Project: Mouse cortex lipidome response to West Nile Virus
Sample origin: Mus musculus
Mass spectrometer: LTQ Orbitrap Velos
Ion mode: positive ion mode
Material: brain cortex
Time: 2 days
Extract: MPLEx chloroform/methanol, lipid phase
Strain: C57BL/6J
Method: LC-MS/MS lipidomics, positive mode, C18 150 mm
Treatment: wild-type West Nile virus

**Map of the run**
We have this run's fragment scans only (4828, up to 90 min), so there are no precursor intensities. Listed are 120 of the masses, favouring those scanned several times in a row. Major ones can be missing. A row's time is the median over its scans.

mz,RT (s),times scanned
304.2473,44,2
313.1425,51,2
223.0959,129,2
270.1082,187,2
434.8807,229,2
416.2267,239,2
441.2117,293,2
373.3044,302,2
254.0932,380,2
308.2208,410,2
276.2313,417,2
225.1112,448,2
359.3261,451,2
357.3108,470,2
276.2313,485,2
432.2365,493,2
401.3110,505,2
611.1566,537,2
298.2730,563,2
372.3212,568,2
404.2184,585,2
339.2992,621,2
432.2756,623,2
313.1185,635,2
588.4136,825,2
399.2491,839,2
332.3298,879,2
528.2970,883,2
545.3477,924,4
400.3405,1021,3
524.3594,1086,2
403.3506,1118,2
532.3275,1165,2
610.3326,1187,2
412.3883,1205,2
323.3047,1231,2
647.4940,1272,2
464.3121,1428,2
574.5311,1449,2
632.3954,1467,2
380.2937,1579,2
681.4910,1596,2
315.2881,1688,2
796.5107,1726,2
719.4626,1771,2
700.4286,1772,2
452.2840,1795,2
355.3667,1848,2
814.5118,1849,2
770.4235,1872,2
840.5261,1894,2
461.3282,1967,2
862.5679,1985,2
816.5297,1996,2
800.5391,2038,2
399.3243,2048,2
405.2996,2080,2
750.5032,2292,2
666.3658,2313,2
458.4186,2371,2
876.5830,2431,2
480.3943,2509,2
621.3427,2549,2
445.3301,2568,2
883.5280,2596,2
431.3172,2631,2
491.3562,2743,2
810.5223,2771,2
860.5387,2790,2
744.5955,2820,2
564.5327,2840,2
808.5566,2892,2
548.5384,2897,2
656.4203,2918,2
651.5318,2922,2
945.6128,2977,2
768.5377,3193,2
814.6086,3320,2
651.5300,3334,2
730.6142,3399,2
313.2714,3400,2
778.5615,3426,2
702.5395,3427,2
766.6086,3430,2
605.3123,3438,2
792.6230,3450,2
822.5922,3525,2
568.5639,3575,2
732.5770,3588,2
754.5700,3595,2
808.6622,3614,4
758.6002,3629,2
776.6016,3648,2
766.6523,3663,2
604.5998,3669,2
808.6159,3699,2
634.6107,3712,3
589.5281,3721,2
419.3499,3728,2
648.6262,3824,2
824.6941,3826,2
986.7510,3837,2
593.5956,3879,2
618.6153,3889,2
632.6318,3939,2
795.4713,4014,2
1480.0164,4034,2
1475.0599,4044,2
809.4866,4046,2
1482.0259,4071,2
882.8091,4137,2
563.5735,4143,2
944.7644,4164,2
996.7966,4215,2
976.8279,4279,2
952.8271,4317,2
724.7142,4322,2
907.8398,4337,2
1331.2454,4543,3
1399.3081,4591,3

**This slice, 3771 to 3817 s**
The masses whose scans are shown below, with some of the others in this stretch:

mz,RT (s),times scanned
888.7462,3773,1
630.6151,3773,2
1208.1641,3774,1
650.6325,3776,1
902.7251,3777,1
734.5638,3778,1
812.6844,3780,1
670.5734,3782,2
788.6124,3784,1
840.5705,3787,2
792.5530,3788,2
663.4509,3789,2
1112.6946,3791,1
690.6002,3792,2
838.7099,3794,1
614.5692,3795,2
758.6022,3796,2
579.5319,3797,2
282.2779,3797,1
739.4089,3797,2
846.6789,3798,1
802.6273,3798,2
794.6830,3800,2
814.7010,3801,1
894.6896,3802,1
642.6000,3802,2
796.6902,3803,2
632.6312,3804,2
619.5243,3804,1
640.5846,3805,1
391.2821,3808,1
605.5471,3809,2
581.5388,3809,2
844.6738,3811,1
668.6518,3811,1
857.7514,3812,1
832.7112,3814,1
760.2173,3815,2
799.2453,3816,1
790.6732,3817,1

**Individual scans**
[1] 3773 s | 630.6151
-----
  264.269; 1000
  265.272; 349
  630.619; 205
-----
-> Likely formula C42H81NO3 ([M+H-H2O]+, ion C42H80NO2+). Estimated probability 0.84. Class: Sphingolipids.

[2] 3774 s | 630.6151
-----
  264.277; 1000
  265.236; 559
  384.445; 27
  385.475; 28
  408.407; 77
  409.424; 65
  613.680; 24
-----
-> Tentative composition C42H80NO2+. Much of the strong signal is not assigned to this ion.

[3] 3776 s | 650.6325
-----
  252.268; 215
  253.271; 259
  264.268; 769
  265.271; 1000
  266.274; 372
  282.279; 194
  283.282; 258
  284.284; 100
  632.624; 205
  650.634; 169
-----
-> Reads as inorganic or metal-containing ion. A better scan would help confirm this. Estimated probability 0.78.

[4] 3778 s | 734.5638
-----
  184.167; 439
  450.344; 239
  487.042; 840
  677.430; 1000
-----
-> Tentative composition C40H81NO8P+. A better scan would help confirm this.

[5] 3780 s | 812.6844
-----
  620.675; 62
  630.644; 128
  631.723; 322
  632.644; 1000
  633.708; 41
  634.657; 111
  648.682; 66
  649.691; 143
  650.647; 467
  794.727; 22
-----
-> Tentative composition C48H92NO8+. What was isolated is the M+2 isotope of that ion.

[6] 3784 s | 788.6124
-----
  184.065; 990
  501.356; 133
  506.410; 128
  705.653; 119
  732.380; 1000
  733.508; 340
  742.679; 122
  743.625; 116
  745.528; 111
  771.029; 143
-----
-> Tentative composition C44H87NO8P+.

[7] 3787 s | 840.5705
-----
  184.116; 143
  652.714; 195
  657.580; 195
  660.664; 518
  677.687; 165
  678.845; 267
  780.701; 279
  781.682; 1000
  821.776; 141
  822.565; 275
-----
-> Tentative composition C46H83NO10P+.

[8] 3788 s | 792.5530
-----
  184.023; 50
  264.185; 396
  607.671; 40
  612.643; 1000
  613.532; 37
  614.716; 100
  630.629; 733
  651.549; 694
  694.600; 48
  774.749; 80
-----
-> Ion formula C45H79NO8P+; adduct and structure open. A better scan would help confirm this. Much of the strong signal is not assigned to this ion.

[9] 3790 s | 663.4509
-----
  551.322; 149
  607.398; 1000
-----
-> Ion formula C42H64O4P+; adduct and structure open. A better scan would help confirm this. Much of the strong signal is not assigned to this ion.

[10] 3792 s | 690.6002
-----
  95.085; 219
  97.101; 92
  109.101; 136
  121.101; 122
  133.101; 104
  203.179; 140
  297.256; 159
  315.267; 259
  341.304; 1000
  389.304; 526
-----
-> diacylglycerol; DG 18:0_22:4; C43H76O5; [M+NH4]+.

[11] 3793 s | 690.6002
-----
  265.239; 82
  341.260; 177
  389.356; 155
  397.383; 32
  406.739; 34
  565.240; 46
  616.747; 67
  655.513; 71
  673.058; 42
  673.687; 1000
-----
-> Ion formula C43H80NO5+; adduct and structure open. A better scan would help confirm this.

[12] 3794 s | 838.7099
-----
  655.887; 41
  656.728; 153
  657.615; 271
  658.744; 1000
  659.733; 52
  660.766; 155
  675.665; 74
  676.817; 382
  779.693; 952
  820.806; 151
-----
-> Ion formula C50H96NO8+; adduct and structure open. A better scan would help confirm this.

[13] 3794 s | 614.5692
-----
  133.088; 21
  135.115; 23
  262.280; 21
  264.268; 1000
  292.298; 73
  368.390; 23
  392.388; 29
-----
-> Tentative composition C37H76NO5+. A better scan would help confirm this. Estimated probability 0.79.

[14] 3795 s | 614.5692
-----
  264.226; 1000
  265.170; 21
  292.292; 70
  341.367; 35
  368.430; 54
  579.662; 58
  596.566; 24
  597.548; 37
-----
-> Tentative composition C37H76NO5+. A better scan would help confirm this. Much of the strong signal is not assigned to this ion.

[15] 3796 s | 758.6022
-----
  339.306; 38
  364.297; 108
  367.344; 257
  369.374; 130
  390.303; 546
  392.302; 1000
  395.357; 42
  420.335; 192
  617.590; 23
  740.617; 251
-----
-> Fragments: 369.374 C24H49O2+, 364.297 C19H43NO3P+. Tentative composition C43H85NO7P+. Estimated probability 0.73. Class: Glycerophospholipids.

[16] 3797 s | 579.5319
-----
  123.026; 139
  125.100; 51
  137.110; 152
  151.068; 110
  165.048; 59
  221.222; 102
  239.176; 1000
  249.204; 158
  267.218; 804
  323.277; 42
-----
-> Ion formula C37H71O4+; adduct and structure open. A better scan would help confirm this.

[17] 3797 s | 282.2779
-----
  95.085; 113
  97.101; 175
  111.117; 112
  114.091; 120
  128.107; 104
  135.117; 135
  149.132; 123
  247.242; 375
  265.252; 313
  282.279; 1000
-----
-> Tentatively the lipid FA 18:1 amide (C18H35NO, [M+H]+). Estimated probability 0.53.

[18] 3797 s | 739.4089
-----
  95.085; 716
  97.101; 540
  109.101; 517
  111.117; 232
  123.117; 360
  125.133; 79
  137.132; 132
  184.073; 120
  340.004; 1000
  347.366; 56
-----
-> Low-mass fragments fit 123.117 C9H15+, 111.117 C8H15+, 109.101 C8H13+, 97.101 C7H13+, 95.085 C7H11+.

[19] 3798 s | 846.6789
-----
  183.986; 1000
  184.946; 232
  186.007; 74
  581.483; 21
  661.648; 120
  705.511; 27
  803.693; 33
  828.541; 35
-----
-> Tentative composition C48H95NO8P+. What was isolated is the M+2 isotope of that ion.

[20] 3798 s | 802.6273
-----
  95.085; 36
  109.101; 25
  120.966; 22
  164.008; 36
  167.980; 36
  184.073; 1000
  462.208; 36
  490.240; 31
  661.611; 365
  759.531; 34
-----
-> Ion formula C45H89NO8P+; adduct and structure open. Estimated probability 0.99.

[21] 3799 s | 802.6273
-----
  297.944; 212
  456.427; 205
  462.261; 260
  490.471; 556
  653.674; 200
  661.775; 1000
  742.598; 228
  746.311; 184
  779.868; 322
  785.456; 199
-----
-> Ion formula C45H89NO8P+; adduct and structure open. A better scan would help confirm this.

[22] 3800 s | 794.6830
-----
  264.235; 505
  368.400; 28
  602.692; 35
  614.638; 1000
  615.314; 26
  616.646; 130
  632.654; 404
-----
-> Ion formula C48H92NO7+; adduct and structure open. A better scan would help confirm this.

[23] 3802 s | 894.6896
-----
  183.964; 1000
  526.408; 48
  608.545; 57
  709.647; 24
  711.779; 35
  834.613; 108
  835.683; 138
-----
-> Likely the lipid PC 44:4 (C52H96NO8P, [M+H]+). A better scan would help confirm this. Estimated probability 0.83.

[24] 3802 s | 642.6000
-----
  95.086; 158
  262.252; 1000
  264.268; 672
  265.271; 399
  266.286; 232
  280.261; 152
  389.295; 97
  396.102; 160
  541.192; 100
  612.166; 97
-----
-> Tentative composition C39H80NO5+. A better scan would help confirm this. Estimated probability 0.83.

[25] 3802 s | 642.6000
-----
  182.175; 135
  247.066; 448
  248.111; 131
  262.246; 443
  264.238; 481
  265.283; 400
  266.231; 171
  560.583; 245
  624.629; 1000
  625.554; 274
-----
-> Tentative composition C39H80NO5+.

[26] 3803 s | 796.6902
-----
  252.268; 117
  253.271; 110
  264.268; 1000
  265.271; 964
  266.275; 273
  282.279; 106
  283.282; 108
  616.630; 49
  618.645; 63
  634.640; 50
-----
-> Tentative composition C48H92NO7+. What was isolated is the M+2 isotope of that ion.

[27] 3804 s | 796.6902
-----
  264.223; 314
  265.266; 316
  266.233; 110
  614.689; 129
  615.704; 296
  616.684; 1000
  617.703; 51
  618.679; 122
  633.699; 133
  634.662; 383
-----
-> Tentative composition C48H92NO7+. What was isolated is the M+2 isotope of that ion.

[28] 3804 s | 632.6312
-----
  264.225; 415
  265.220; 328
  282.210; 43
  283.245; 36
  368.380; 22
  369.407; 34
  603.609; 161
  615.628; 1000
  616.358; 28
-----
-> Tentatively the lipid Cer 42:1;O2 (C42H83NO3, [M+H-H2O]+). A better scan would help confirm this. Estimated probability 0.67.

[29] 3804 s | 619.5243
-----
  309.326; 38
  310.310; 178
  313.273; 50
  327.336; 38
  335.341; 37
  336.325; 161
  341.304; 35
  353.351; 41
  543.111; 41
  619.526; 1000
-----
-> Tentative composition C37H72NaO5+. This spectrum alone may not be enough to confirm it.

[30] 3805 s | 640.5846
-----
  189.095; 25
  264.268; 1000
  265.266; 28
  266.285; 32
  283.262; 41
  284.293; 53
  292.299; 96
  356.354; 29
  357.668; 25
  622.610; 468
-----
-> Tentative composition C39H78NO5+. A better scan would help confirm this. Estimated probability 0.88.

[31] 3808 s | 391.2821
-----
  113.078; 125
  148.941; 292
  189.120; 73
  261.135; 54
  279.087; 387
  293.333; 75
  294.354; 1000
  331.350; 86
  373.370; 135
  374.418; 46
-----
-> Ion formula C24H39O4+; adduct and structure open. A better scan would help confirm this. Much of the strong signal is not assigned to this ion.

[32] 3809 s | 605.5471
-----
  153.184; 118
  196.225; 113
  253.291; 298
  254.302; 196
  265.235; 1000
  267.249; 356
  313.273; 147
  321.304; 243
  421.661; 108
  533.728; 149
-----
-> Tentative composition C39H73O4+. A better scan would help confirm this.

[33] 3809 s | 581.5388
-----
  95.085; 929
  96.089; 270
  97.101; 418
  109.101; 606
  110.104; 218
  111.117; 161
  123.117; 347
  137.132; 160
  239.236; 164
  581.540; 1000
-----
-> Low-mass fragments fit 123.117 C9H15+, 111.117 C8H15+, 109.101 C8H13+, 97.101 C7H13+, 95.085 C7H11+.

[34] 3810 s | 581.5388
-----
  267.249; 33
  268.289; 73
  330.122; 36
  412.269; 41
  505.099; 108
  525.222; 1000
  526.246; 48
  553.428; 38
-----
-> Tentative composition C37H71O4+. What was isolated is the M+2 isotope of that ion.

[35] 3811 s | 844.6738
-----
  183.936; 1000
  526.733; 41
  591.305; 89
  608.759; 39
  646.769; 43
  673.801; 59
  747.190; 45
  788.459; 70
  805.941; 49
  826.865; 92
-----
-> Tentative composition C48H95NO8P+. A better scan would help confirm this.

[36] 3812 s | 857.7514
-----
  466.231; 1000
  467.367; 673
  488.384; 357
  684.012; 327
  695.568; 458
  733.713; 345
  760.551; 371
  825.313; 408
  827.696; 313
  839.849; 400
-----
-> Tentative composition C50H101N2O8+. A better scan would help confirm this.

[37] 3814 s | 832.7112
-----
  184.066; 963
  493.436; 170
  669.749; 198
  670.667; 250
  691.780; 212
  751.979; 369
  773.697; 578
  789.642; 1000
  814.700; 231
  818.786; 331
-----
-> Tentative composition C48H96NO9+. What was isolated is the M+2 isotope of that ion.

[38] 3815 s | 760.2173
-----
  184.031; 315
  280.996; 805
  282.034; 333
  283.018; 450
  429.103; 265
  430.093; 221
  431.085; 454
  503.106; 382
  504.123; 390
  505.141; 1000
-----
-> Reads as siloxane background ion. A better scan would help confirm this. Estimated probability 0.93.

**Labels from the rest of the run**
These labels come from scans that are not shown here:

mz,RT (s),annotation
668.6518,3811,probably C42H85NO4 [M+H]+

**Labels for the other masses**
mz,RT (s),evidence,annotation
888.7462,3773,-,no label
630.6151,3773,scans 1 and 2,probably C42H81NO3 [M+H-H2O]+
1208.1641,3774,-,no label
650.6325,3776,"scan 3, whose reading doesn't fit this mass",no label
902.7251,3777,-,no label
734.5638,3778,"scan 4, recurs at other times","tentatively C40H81NO8P+ (perhaps background, or a peak's tail)"
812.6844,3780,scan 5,perhaps an isotope peak of C48H92NO8+
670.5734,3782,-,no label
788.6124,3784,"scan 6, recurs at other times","tentatively C44H87NO8P+ (perhaps background, or a peak's tail)"
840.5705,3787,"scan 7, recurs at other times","tentatively C46H83NO10P+ (perhaps background, or a peak's tail)"
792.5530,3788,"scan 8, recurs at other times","probably C45H79NO8P+ (the spectrum may be mixed) (perhaps background, or a peak's tail)"
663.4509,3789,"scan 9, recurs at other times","probably C42H64O4P+ (the spectrum may be mixed) (perhaps background, or a peak's tail)"
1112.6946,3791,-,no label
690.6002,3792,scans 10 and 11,"DG 18:0_22:4, C43H76O5 [M+NH4]+"
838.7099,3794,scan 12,probably C50H96NO8+
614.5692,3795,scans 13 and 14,tentatively C37H76NO5+
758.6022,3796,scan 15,tentatively C43H85NO7P+
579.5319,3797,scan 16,probably C37H71O4+
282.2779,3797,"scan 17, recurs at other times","tentatively FA 18:1 amide, C18H35NO [M+H]+, usually a lab contaminant (perhaps background, or a peak's tail)"
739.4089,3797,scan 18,no label
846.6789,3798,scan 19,perhaps an isotope peak of C48H95NO8P+
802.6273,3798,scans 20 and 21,C45H89NO8P+
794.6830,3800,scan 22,probably C48H92NO7+
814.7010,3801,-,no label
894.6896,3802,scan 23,"likely PC 44:4, C52H96NO8P [M+H]+"
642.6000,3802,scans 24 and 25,tentatively C39H80NO5+
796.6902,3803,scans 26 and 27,perhaps an isotope peak of C48H92NO7+
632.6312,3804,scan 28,"tentatively Cer 42:1;O2, C42H83NO3 [M+H-H2O]+"
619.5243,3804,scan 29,tentatively C37H72NaO5+
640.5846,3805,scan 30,tentatively C39H78NO5+
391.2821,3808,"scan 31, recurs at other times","probably C24H39O4+ (the spectrum may be mixed) (perhaps background, or a peak's tail)"
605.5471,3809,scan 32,tentatively C39H73O4+
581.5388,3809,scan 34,perhaps an isotope peak of C37H71O4+
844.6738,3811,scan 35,tentatively C48H95NO8P+
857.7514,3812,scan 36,tentatively C50H101N2O8+
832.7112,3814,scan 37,perhaps an isotope peak of C48H96NO9+
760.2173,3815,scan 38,probably a siloxane background ion
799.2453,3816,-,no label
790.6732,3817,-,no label